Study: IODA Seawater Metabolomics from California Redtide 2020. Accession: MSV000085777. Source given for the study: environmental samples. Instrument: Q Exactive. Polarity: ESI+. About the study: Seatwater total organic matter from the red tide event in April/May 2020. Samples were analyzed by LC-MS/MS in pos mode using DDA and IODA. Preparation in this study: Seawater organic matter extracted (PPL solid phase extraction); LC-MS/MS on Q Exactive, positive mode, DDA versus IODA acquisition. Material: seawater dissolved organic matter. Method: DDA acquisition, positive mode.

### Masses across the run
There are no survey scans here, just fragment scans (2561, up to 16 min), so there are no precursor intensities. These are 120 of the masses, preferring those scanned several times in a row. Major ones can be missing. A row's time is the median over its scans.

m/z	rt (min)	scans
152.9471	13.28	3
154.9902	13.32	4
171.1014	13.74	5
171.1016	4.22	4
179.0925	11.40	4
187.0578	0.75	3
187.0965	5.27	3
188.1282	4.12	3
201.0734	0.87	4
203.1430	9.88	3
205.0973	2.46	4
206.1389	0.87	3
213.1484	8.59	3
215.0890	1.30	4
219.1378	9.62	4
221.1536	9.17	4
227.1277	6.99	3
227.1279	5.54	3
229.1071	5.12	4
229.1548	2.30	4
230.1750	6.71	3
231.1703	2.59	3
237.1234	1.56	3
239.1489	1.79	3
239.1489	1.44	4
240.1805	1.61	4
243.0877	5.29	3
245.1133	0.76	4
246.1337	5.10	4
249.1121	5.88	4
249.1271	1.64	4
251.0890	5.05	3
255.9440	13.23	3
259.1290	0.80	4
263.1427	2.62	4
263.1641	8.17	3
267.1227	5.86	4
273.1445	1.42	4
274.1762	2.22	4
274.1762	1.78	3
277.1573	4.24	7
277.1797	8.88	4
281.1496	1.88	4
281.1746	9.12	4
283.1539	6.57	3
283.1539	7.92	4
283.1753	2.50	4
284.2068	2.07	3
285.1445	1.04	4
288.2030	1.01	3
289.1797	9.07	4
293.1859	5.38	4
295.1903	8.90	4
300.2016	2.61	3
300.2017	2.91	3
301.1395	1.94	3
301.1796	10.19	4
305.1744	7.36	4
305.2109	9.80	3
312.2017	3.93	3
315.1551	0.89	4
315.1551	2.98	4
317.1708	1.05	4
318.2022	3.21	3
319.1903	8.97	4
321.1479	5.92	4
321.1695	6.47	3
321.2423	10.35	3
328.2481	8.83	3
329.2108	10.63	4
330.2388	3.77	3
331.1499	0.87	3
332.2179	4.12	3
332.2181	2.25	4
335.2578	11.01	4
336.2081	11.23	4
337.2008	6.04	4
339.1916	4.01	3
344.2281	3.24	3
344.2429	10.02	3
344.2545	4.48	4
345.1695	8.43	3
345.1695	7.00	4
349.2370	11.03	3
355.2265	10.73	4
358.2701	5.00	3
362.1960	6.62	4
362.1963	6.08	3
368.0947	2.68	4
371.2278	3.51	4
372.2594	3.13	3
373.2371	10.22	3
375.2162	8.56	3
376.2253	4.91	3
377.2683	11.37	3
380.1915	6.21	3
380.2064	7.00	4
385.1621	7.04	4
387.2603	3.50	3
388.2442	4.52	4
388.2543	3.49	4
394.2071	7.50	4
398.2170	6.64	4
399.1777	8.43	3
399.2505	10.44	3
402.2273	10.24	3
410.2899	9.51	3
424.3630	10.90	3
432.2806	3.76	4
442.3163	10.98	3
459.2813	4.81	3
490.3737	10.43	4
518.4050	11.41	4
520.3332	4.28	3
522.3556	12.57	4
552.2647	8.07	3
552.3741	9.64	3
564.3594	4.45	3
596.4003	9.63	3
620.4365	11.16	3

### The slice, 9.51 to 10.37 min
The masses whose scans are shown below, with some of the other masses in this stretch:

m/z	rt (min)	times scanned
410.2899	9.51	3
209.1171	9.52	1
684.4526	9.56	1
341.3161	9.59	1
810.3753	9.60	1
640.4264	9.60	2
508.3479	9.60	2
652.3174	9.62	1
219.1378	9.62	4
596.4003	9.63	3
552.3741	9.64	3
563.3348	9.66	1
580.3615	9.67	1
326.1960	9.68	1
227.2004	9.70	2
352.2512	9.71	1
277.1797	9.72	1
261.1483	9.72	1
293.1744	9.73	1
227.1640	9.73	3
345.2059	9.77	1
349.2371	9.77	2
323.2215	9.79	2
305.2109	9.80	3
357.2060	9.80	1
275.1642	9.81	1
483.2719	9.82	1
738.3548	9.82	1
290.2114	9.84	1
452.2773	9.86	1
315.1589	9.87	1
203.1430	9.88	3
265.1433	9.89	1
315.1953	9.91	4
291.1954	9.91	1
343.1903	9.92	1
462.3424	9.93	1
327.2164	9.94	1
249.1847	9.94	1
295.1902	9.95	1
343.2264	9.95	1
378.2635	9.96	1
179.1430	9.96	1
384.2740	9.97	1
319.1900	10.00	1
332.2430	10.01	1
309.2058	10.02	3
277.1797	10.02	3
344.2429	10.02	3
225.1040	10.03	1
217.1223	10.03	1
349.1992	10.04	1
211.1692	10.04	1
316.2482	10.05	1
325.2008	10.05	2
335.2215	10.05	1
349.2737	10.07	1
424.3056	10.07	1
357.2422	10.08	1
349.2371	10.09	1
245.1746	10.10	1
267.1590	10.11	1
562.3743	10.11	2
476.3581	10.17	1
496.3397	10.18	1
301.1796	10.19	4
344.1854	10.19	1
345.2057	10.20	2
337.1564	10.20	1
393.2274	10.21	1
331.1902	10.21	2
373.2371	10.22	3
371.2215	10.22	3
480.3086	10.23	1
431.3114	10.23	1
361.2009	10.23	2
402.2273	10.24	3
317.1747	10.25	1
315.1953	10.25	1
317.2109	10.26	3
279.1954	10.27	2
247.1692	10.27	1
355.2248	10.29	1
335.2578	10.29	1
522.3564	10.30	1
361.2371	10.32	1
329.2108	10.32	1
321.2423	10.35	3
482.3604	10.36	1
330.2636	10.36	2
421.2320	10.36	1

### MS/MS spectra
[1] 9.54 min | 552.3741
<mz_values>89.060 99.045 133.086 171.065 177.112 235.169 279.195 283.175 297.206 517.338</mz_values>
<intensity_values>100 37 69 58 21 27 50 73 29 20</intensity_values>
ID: C27H54NO10+; most likely C27H50O10 as [M+NH4]+. No structure assigned. Estimated probability 0.93.
Peak formulas, by exact mass:
517.338 = C27H49O9+
297.206 = C17H29O4+
283.175 = C12H27O7+
279.195 = C17H27O3+
235.169 = C15H23O2+
177.112 = C8H17O4+
171.065 = C8H11O4+
99.045 = C5H7O2+
89.060 = C4H9O2+

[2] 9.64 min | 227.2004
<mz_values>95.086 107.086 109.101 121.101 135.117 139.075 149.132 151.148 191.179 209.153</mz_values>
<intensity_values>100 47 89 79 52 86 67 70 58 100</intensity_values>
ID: C14H27O2+; most likely C14H26O2 as [M+H]+. No structure assigned. Estimated probability 0.95.
Peak formulas, by exact mass:
191.179 = C14H23+
151.148 = C11H19+
149.132 = C11H17+
109.101 = C8H13+
107.086 = C8H11+
95.086 = C7H11+

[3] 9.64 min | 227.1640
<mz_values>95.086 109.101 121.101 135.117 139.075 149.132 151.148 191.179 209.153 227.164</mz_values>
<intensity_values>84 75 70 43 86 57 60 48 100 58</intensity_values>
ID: Ion formula C13H23O3+; adduct and structure open. Estimated probability 1.00.
Peak formulas, by exact mass:
227.164 = C13H23O3+ (precursor)
209.153 = C13H21O2+
151.148 = C11H19+
149.132 = C11H17+
139.075 = C8H11O2+
135.117 = C10H15+
109.101 = C8H13+
95.086 = C7H11+

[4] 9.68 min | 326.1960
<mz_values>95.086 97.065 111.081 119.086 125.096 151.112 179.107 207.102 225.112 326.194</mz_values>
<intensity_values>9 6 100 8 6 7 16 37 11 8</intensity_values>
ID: Ion formula probably C17H28NO5+. Estimated probability 0.88.
Peak formulas, by exact mass:
326.194 = C17H28NO5+ (precursor)
225.112 = C12H17O4+
207.102 = C12H15O3+
179.107 = C11H15O2+
151.112 = C10H15O+
125.096 = C8H13O+
119.086 = C9H11+
111.081 = C7H11O+
97.065 = C6H9O+
95.086 = C7H11+

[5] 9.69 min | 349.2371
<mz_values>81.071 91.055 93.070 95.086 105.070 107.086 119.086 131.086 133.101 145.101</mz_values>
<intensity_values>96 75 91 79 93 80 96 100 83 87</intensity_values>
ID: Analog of terpestacin (CC1=CCC2(C)C(=O)C(=O)C(=C(C)CO)C2CCC(C)C(O)CCC(C)=CCC1); mass difference -54.0470, -C4H6. (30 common, 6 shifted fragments) That gives C21H32O4 ([M+H]+). Treat the relationship as a lead only.
Peak formulas, by exact mass:
119.086 = C9H11+
107.086 = C8H11+
105.070 = C8H9+
95.086 = C7H11+
93.070 = C7H9+
91.055 = C7H7+
81.071 = C6H9+

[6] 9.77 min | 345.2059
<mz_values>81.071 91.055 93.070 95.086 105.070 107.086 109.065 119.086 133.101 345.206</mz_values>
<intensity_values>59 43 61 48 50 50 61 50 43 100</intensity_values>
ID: Ion formula C21H29O4+; adduct and structure open. Estimated probability 1.00.
Peak formulas, by exact mass:
345.206 = C21H29O4+ (precursor)
119.086 = C9H11+
109.065 = C7H9O+
107.086 = C8H11+
105.070 = C8H9+
95.086 = C7H11+
93.070 = C7H9+
91.055 = C7H7+
81.071 = C6H9+

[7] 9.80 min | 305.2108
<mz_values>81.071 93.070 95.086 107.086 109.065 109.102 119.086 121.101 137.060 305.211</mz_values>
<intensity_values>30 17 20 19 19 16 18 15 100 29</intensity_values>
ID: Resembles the [M+H-H2O]+ spectrum of FA 18:4;O (m/z 275.2006); the precursor differs by +CH2O. 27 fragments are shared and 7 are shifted. That gives C19H29O3+. The formula is firmer than the structure.
Peak formulas, by exact mass:
305.211 = C19H29O3+ (precursor)
137.060 = C8H9O2+
119.086 = C9H11+
109.102 = C8H13+
109.065 = C7H9O+
107.086 = C8H11+
95.086 = C7H11+
93.070 = C7H9+
81.071 = C6H9+

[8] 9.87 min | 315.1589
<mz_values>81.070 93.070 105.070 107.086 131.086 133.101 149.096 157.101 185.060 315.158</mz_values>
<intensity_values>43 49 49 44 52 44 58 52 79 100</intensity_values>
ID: Ion formula C19H23O4+; adduct and structure open. Estimated probability 0.99.
Peak formulas, by exact mass:
315.158 = C19H23O4+ (precursor)
185.060 = C12H9O2+
157.101 = C12H13+
149.096 = C10H13O+
107.086 = C8H11+
105.070 = C8H9+
93.070 = C7H9+
81.070 = C6H9+

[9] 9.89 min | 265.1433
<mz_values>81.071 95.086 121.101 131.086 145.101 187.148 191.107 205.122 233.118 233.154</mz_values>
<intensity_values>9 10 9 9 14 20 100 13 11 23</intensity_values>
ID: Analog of 3a-hydroxy-3,5a,9-trimethyl-2H,3H,3aH,4H,5H,5aH,6H,7H,8H,9bH-naphtho[1,2-b]furan-2-one (CC1=C2C3OC(=O)C(C)C3(O)CCC2(C)CCC1); mass difference +13.9793, +O -H2. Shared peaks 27, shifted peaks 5. So [M+H]+ of C15H20O4. The scaffold is a hypothesis.
Peak formulas, by exact mass:
191.107 = C12H15O2+
187.148 = C14H19+
95.086 = C7H11+
81.071 = C6H9+

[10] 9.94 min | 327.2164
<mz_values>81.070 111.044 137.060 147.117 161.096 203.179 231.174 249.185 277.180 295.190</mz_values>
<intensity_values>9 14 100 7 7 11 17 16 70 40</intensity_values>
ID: Ion formula C18H31O5+; adduct and structure open. Estimated probability 0.98.
Peak formulas, by exact mass:
295.190 = C17H27O4+
277.180 = C17H25O3+
249.185 = C16H25O2+
231.174 = C16H23O+
203.179 = C15H23+
161.096 = C11H13O+
147.117 = C11H15+
137.060 = C8H9O2+
111.044 = C6H7O2+
81.070 = C6H9+

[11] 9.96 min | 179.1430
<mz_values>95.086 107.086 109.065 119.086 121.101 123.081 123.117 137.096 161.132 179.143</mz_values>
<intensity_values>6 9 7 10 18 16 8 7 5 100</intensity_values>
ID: C12H19O+; most likely C12H18O as [M+H]+. No structure assigned. Estimated probability 0.78.
Peak formulas, by exact mass:
179.143 = C12H19O+ (precursor)
161.132 = C12H17+
137.096 = C9H13O+
123.117 = C9H15+
119.086 = C9H11+
109.065 = C7H9O+
107.086 = C8H11+
95.086 = C7H11+

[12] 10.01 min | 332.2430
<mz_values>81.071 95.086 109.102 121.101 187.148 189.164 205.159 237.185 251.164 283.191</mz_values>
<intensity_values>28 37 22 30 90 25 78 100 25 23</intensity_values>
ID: Ion formula C17H34NO5+; adduct and structure open. Estimated probability 1.00.
Peak formulas, by exact mass:
283.191 = C16H27O4+
251.164 = C15H23O3+
237.185 = C15H25O2+
205.159 = C14H21O+
189.164 = C14H21+
187.148 = C14H19+
109.102 = C8H13+
95.086 = C7H11+
81.071 = C6H9+

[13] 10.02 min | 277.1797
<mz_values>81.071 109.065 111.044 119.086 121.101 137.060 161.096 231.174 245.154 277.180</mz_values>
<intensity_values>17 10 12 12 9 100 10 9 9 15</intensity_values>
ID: Ion formula C17H25O3+; adduct and structure open. Estimated probability 1.00.
Peak formulas, by exact mass:
277.180 = C17H25O3+ (precursor)
245.154 = C16H21O2+
231.174 = C16H23O+
161.096 = C11H13O+
137.060 = C8H9O2+
119.086 = C9H11+
111.044 = C6H7O2+
109.065 = C7H9O+
81.071 = C6H9+

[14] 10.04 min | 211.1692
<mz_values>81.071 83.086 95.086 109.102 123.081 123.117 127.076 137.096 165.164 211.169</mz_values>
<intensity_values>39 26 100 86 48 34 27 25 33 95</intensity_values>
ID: C13H23O2+; most likely C13H22O2 as [M+H]+. No structure assigned. Estimated probability 0.98.
Peak formulas, by exact mass:
211.169 = C13H23O2+ (precursor)
165.164 = C12H21+
137.096 = C9H13O+
127.076 = C7H11O2+
123.117 = C9H15+
109.102 = C8H13+
95.086 = C7H11+
83.086 = C6H11+
81.071 = C6H9+

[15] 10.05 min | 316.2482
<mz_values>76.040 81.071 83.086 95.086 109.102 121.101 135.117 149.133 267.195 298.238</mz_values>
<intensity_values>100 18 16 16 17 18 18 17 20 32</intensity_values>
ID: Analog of 3-hydroxytetradecanoyl glycine (CCCCCCCCCCCC(O)CC(=O)NCC(=O)O); mass difference +14.0157, +CH2. 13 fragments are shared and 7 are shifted. Likely C17H33NO4, observed as [M+H]+. The link is tentative.
Peak formulas, by exact mass:
298.238 = C17H32NO3+
149.133 = C11H17+
135.117 = C10H15+
109.102 = C8H13+
95.086 = C7H11+
83.086 = C6H11+
81.071 = C6H9+
76.040 = C2H6NO2+

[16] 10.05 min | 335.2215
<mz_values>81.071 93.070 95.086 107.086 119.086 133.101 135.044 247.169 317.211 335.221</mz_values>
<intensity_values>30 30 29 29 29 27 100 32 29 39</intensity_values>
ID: Ion formula C20H31O4+; adduct and structure open. Estimated probability 1.00.
Peak formulas, by exact mass:
335.221 = C20H31O4+ (precursor)
317.211 = C20H29O3+
247.169 = C16H23O2+
135.044 = C8H7O2+
119.086 = C9H11+
107.086 = C8H11+
95.086 = C7H11+
93.070 = C7H9+
81.071 = C6H9+

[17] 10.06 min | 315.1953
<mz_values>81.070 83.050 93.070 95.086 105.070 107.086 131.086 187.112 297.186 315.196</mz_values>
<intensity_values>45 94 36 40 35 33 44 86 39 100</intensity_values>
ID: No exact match. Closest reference: Norethindrone, C#CC1(O)CCC2C3CCC4=CC(=O)CCC4C3CCC21C ([M+H]+ 299.2006), shifted by +15.9949 (+O). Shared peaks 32, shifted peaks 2. Formula C20H26O3, [M+H]+. The formula is firmer than the structure.
Peak formulas, by exact mass:
315.196 = C20H27O3+ (precursor)
187.112 = C13H15O+
107.086 = C8H11+
105.070 = C8H9+
95.086 = C7H11+
93.070 = C7H9+
83.050 = C5H7O+
81.070 = C6H9+

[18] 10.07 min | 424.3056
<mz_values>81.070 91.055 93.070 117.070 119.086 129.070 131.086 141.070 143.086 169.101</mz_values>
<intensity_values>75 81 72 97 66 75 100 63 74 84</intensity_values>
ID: C24H42NO5+; most likely C24H38O5 as [M+NH4]+. No structure assigned. Estimated probability 0.95.
Peak formulas, by exact mass:
169.101 = C13H13+
143.086 = C11H11+
141.070 = C11H9+
129.070 = C10H9+
119.086 = C9H11+
117.070 = C9H9+
93.070 = C7H9+
91.055 = C7H7+
81.070 = C6H9+

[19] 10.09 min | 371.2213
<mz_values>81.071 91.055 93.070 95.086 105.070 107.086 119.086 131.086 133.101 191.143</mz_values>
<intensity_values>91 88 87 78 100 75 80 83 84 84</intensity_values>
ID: Ion formula C23H31O4+; adduct and structure open. Estimated probability 1.00.
Peak formulas, by exact mass:
191.143 = C13H19O+
119.086 = C9H11+
107.086 = C8H11+
105.070 = C8H9+
95.086 = C7H11+
93.070 = C7H9+
91.055 = C7H7+
81.071 = C6H9+

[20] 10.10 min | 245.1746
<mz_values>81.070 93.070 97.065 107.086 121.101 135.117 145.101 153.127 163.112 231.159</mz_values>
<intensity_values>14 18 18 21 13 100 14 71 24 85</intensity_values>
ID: C13H25O4+; most likely C13H24O4 as [M+H]+. No structure assigned. Estimated probability 0.98. Class: Fatty Acyls.
Peak formulas, by exact mass:
231.159 = C12H23O4+
163.112 = C11H15O+
153.127 = C10H17O+
135.117 = C10H15+
107.086 = C8H11+
97.065 = C6H9O+
93.070 = C7H9+
81.070 = C6H9+
Chance of each structure for C13H24O4 [M+H]+:
Dimethyl undecanedioate, COC(=O)CCCCCCCCCC(=O)OC (0.14)
12-methoxy-12-oxododecanoic acid, COC(=O)CCCCCCCCCCC(=O)O (0.04)
other (0.82)

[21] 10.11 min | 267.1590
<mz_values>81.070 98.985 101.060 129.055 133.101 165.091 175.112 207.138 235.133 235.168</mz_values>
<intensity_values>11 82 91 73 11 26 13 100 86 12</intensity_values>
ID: Ion formula C15H23O4+; adduct and structure open. Estimated probability 1.00.
Peak formulas, by exact mass:
235.133 = C14H19O3+
207.138 = C13H19O2+
175.112 = C12H15O+
165.091 = C10H13O2+
129.055 = C6H9O3+
101.060 = C5H9O2+
81.070 = C6H9+

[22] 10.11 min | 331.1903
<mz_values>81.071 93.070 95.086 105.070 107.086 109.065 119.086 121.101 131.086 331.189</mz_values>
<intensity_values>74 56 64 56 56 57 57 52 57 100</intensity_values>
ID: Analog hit: 4-Androsten-11beta-ol-3,17-dione | CC12CC(O)C3C(CCC4=CC(=O)CCC43C)C1CCC2=O | [M+H]+ | delta +27.9949 | +CO. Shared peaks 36, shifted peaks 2. Formula C20H26O4, [M+H]+. The formula is firmer than the structure.
Peak formulas, by exact mass:
331.189 = C20H27O4+ (precursor)
119.086 = C9H11+
109.065 = C7H9O+
107.086 = C8H11+
105.070 = C8H9+
95.086 = C7H11+
93.070 = C7H9+
81.071 = C6H9+

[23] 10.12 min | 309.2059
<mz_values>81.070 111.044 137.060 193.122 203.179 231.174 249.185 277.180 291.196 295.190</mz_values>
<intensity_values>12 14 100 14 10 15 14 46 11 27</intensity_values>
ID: Ion formula C18H29O4+; adduct and structure open. Estimated probability 0.98.
Peak formulas, by exact mass:
295.190 = C17H27O4+
291.196 = C18H27O3+
277.180 = C17H25O3+
249.185 = C16H25O2+
231.174 = C16H23O+
203.179 = C15H23+
193.122 = C12H17O2+
137.060 = C8H9O2+
111.044 = C6H7O2+
81.070 = C6H9+

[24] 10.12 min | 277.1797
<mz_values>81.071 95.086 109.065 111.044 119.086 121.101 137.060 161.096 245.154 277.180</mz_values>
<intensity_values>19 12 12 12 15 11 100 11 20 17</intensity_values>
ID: Ion formula C17H25O3+; adduct and structure open. Estimated probability 1.00.
Peak formulas, by exact mass:
277.180 = C17H25O3+ (precursor)
245.154 = C16H21O2+
161.096 = C11H13O+
137.060 = C8H9O2+
119.086 = C9H11+
111.044 = C6H7O2+
109.065 = C7H9O+
95.086 = C7H11+
81.071 = C6H9+

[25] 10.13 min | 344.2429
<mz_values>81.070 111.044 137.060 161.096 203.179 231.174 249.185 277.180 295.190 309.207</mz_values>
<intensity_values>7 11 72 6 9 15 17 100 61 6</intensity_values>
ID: Ion formula C18H34NO5+; adduct and structure open. Estimated probability 1.00.
Peak formulas, by exact mass:
309.207 = C18H29O4+
295.190 = C17H27O4+
277.180 = C17H25O3+
249.185 = C16H25O2+
231.174 = C16H23O+
203.179 = C15H23+
161.096 = C11H13O+
137.060 = C8H9O2+
111.044 = C6H7O2+
81.070 = C6H9+

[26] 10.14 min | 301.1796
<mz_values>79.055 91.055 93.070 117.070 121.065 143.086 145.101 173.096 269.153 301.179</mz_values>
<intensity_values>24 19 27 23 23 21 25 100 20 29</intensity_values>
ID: Ion formula C19H25O3+; adduct and structure open. Estimated probability 1.00.
Peak formulas, by exact mass:
301.179 = C19H25O3+ (precursor)
269.153 = C18H21O2+
173.096 = C12H13O+
143.086 = C11H11+
121.065 = C8H9O+
117.070 = C9H9+
93.070 = C7H9+
91.055 = C7H7+
79.055 = C6H7+

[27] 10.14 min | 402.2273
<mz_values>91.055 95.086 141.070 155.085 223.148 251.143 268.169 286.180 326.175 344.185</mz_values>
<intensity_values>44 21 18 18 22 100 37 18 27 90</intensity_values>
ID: Ion formula C23H32NO5+; adduct and structure open. Estimated probability 0.95.
Peak formulas, by exact mass:
344.185 = C20H26NO4+
326.175 = C20H24NO3+
286.180 = C18H24NO2+
268.169 = C18H22NO+
251.143 = C18H19O+
223.148 = C17H19+
155.085 = C12H11+
141.070 = C11H9+
95.086 = C7H11+
91.055 = C7H7+

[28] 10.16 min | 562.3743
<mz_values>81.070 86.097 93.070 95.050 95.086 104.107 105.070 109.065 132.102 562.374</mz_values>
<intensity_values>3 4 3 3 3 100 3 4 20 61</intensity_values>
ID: Tentatively LDGCC 22:6, CCC=CCC=CCC=CCC=CCC=CCC=CCCC(=O)OCC(O)COC(OCC[N+](C)(C)C)C(=O)[O-] or a related isomer (C32H51NO7, [M+H]+). Estimated probability 0.65.
Peak formulas, by exact mass:
562.374 = C32H52NO7+ (precursor)
132.102 = C6H14NO2+
104.107 = C5H14NO+

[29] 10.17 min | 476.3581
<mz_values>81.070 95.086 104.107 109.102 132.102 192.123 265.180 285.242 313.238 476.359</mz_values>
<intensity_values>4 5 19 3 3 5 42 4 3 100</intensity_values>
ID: Ion formula probably C25H50NO7+. A better scan would help confirm this.

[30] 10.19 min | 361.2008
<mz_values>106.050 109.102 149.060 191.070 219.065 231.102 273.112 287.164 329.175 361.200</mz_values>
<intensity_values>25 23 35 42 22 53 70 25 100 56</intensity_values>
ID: Ion formula C21H29O5+; adduct and structure open. Estimated probability 1.00.
Peak formulas, by exact mass:
361.200 = C21H29O5+ (precursor)
329.175 = C20H25O4+
287.164 = C18H23O3+
273.112 = C16H17O4+
231.102 = C14H15O3+
219.065 = C12H11O4+
191.070 = C11H11O3+
149.060 = C9H9O2+
109.102 = C8H13+

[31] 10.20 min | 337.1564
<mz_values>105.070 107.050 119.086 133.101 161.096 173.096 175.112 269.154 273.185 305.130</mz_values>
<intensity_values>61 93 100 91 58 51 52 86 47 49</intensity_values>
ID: Losses from the precursor: CH4O to 305.130. By mass alone: 119.086 C9H11+, 107.050 C7H7O+, 105.070 C8H9+. Tentative formulas, best first: C18H26O4P+ 0.25. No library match.

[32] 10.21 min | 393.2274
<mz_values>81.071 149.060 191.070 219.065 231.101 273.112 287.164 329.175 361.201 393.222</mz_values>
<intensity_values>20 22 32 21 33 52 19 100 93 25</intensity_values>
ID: C22H33O6+; most likely C22H32O6 as [M+H]+. No structure assigned. Estimated probability 0.81.
Peak formulas, by exact mass:
361.201 = C21H29O5+
329.175 = C20H25O4+
287.164 = C18H23O3+
231.101 = C14H15O3+
219.065 = C12H11O4+
191.070 = C11H11O3+
149.060 = C9H9O2+
81.071 = C6H9+

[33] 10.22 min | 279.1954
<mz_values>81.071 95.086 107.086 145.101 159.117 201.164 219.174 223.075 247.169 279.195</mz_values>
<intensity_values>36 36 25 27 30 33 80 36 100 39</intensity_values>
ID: Ion formula C17H27O3+; adduct and structure open. Estimated probability 1.00.
Peak formulas, by exact mass:
279.195 = C17H27O3+ (precursor)
247.169 = C16H23O2+
219.174 = C15H23O+
201.164 = C15H21+
159.117 = C12H15+
107.086 = C8H11+
95.086 = C7H11+
81.071 = C6H9+

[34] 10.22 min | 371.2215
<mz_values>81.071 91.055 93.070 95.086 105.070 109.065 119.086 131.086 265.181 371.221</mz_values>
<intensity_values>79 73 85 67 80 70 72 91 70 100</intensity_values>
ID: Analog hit: Canrenoic acid | CC12CCC(=O)C=C1C=CC1C2CCC2(C)C1CCC2(O)CCC(=O)O | [M+H]+ | delta +12.0000 | +C. (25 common, 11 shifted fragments) Likely C23H30O4, observed as [M+H]+. Treat the relationship as a lead only.
Peak formulas, by exact mass:
371.221 = C23H31O4+ (precursor)
119.086 = C9H11+
109.065 = C7H9O+
105.070 = C8H9+
95.086 = C7H11+
93.070 = C7H9+
91.055 = C7H7+
81.071 = C6H9+

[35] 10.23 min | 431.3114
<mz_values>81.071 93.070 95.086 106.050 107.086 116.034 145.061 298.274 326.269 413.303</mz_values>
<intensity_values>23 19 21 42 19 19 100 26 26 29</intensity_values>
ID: C22H43N2O6+; most likely C22H42N2O6 as [M+H]+. No structure assigned. A better scan would help confirm this. Estimated probability 0.92.
Peak formulas, by exact mass:
326.269 = C19H36NO3+
298.274 = C18H36NO2+
145.061 = C5H9N2O3+
116.034 = C4H6NO3+
107.086 = C8H11+
106.050 = C3H8NO3+
95.086 = C7H11+
93.070 = C7H9+
81.071 = C6H9+

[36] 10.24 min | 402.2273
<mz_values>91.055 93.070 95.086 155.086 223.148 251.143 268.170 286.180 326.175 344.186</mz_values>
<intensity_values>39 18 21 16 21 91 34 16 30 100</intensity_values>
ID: Ion formula C23H32NO5+; adduct and structure open. Estimated probability 0.95.
Peak formulas, by exact mass:
344.186 = C20H26NO4+
326.175 = C20H24NO3+
286.180 = C18H24NO2+
268.170 = C18H22NO+
251.143 = C18H19O+
223.148 = C17H19+
155.086 = C12H11+
95.086 = C7H11+
93.070 = C7H9+
91.055 = C7H7+

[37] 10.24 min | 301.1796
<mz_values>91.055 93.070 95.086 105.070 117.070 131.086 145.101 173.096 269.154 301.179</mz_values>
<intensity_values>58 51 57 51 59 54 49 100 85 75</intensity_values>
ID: Ion formula C19H25O3+; adduct and structure open. Estimated probability 1.00.
Peak formulas, by exact mass:
301.179 = C19H25O3+ (precursor)
269.154 = C18H21O2+
173.096 = C12H13O+
117.070 = C9H9+
105.070 = C8H9+
95.086 = C7H11+
93.070 = C7H9+
91.055 = C7H7+

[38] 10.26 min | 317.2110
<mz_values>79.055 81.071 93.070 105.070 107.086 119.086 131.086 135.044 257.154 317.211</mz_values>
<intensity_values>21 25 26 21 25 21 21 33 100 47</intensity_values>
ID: C20H29O3+; most likely C20H28O3 as [M+H]+. No structure assigned. Estimated probability 0.74.
Peak formulas, by exact mass:
317.211 = C20H29O3+ (precursor)
257.154 = C17H21O2+
135.044 = C8H7O2+
119.086 = C9H11+
107.086 = C8H11+
105.070 = C8H9+
93.070 = C7H9+
81.071 = C6H9+
79.055 = C6H7+

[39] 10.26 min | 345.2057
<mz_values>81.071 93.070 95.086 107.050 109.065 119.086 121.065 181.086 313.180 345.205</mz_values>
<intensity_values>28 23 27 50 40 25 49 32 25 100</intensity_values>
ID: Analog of Gestodene (C#CC1(O)C=CC2C3CCC4=CC(=O)CCC4C3CCC21CC); mass difference +34.0055, +H2O2. (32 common, 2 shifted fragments) So [M+H]+ of C21H28O4. The scaffold is a hypothesis.
Peak formulas, by exact mass:
345.205 = C21H29O4+ (precursor)
181.086 = C10H13O3+
121.065 = C8H9O+
119.086 = C9H11+
109.065 = C7H9O+
107.050 = C7H7O+
95.086 = C7H11+
93.070 = C7H9+
81.071 = C6H9+

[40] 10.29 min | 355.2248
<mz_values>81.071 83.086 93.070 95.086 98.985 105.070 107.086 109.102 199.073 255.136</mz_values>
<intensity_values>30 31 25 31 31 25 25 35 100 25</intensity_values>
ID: C16H36O6P+; most likely C16H35O6P as [M+H]+. No structure assigned. A better scan would help confirm this. Estimated probability 0.82.
Peak formulas, by exact mass:
255.136 = C10H24O5P+
199.073 = C6H16O5P+
109.102 = C8H13+
107.086 = C8H11+
105.070 = C8H9+
98.985 = H4O4P+
95.086 = C7H11+
93.070 = C7H9+
83.086 = C6H11+
81.071 = C6H9+
Chance of each structure for C16H35O6P [M+H]+:
CCCCOCCOP(=O)(OCCCC)OCCOCCCC (in silico) (0.17)
other (0.83)

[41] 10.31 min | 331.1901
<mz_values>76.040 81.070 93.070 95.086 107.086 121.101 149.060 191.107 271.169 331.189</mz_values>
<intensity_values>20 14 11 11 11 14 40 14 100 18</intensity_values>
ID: Ion formula C20H27O4+; adduct and structure open. Estimated probability 1.00.
Peak formulas, by exact mass:
331.189 = C20H27O4+ (precursor)
271.169 = C18H23O2+
191.107 = C12H15O2+
149.060 = C9H9O2+
107.086 = C8H11+
95.086 = C7H11+
93.070 = C7H9+
81.070 = C6H9+

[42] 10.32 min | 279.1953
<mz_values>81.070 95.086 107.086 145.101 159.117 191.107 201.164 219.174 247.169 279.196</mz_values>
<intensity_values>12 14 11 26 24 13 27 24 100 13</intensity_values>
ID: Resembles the [M+H]+ spectrum of Methyl jasmonate (CCC=CCC1C(=O)CCC1CC(=O)OC, m/z 225.1485); the precursor differs by +C4H6. (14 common, 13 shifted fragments) So [M+H]+ of C17H26O3. Treat the relationship as a lead only.
Peak formulas, by exact mass:
279.196 = C17H27O3+ (precursor)
247.169 = C16H23O2+
219.174 = C15H23O+
201.164 = C15H21+
191.107 = C12H15O2+
159.117 = C12H15+
107.086 = C8H11+
95.086 = C7H11+
81.070 = C6H9+

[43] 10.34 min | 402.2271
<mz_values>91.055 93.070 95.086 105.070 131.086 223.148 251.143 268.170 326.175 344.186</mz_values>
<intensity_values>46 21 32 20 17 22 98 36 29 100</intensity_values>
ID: Ion formula C23H32NO5+; adduct and structure open. Estimated probability 0.95.
Peak formulas, by exact mass:
344.186 = C20H26NO4+
326.175 = C20H24NO3+
268.170 = C18H22NO+
251.143 = C18H19O+
223.148 = C17H19+
105.070 = C8H9+
95.086 = C7H11+
93.070 = C7H9+
91.055 = C7H7+

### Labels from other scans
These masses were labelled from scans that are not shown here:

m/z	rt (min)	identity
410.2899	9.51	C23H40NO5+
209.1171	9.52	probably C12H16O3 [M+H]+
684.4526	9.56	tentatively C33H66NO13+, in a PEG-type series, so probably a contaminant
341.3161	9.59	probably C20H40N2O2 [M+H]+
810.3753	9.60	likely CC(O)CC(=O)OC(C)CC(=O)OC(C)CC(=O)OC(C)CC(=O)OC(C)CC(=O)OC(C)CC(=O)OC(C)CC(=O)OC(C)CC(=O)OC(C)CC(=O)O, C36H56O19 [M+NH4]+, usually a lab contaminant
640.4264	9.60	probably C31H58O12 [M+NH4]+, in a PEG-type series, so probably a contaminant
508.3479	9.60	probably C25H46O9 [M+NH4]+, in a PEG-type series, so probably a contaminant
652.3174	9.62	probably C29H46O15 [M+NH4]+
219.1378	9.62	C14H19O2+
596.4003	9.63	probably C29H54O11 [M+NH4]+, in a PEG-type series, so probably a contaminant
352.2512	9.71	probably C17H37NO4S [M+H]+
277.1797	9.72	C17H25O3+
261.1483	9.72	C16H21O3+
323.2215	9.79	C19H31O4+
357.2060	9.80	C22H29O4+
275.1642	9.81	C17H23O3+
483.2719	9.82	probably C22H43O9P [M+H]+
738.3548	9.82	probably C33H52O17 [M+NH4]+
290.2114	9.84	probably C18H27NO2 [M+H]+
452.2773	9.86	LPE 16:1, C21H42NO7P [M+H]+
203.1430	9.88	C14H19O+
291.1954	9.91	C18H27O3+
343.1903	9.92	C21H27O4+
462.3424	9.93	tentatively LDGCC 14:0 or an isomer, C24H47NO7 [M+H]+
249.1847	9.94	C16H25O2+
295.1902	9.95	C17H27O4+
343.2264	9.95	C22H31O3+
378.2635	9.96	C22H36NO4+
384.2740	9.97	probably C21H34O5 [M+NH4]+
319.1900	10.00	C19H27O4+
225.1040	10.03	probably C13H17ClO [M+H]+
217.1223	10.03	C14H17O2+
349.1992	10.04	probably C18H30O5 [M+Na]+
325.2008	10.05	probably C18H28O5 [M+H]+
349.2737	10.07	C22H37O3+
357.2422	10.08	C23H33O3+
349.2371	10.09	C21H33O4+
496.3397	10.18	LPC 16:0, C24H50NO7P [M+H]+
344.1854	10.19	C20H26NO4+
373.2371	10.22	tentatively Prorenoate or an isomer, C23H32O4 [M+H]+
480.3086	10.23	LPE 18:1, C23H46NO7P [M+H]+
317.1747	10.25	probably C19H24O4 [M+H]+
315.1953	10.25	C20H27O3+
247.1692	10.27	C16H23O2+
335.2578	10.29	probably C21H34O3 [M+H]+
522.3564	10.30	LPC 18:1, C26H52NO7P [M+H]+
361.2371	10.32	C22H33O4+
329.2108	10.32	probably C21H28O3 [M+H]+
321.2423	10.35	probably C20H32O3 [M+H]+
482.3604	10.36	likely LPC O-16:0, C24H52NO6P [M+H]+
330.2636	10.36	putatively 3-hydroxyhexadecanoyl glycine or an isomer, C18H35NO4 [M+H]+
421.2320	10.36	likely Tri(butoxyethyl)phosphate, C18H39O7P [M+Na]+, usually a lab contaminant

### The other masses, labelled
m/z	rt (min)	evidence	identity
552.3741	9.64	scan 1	probably C27H50O10 [M+NH4]+, in a PEG-type series, so probably a contaminant
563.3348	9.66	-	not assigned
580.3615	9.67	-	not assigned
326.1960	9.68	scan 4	tentatively C17H28NO5+
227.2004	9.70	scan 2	probably C14H26O2 [M+H]+
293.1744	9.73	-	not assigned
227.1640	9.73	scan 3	C13H23O3+
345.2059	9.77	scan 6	C21H29O4+
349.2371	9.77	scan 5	probably C21H32O4 [M+H]+
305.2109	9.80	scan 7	C19H29O3+
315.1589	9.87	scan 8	C19H23O4+
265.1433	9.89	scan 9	probably C15H20O4 [M+H]+
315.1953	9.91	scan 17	probably C20H26O3 [M+H]+
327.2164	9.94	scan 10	C18H31O5+
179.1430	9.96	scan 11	probably C12H18O [M+H]+
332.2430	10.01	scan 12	C17H34NO5+
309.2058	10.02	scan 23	C18H29O4+
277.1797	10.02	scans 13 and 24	C17H25O3+
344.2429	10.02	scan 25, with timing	probably [M+NH4]+ of the molecule that gives 349.1992 (C18H30O5)
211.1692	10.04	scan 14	probably C13H22O2 [M+H]+
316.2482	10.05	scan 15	probably C17H33NO4 [M+H]+
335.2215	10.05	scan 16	C20H31O4+
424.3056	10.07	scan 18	probably C24H38O5 [M+NH4]+
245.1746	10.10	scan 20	probably C13H24O4 [M+H]+
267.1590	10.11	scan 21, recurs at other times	C15H23O4+ (perhaps background, or a peak's tail)
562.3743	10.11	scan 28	tentatively LDGCC 22:6 or an isomer, C32H51NO7 [M+H]+
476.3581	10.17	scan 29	tentatively C25H50NO7+
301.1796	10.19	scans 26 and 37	C19H25O3+
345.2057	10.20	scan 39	probably C21H28O4 [M+H]+
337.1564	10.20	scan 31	not assigned
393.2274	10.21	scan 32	probably C22H32O6 [M+H]+
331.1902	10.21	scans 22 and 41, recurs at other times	probably C20H26O4 [M+H]+ (perhaps background, or a peak's tail)
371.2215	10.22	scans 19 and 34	probably C23H30O4 [M+H]+
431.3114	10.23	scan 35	probably C22H42N2O6 [M+H]+
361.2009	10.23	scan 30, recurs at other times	C21H29O5+ (perhaps background, or a peak's tail)
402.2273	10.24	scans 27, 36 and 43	C23H32NO5+
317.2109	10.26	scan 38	probably C20H28O3 [M+H]+
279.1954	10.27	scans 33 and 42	probably C17H26O3 [M+H]+
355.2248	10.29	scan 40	probably C16H35O6P [M+H]+

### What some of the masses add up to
- At 10.04 min, 2 masses probably come from one molecule, C18H30O5: 349.1992 [M+Na]+ and 344.2429 [M+NH4]+.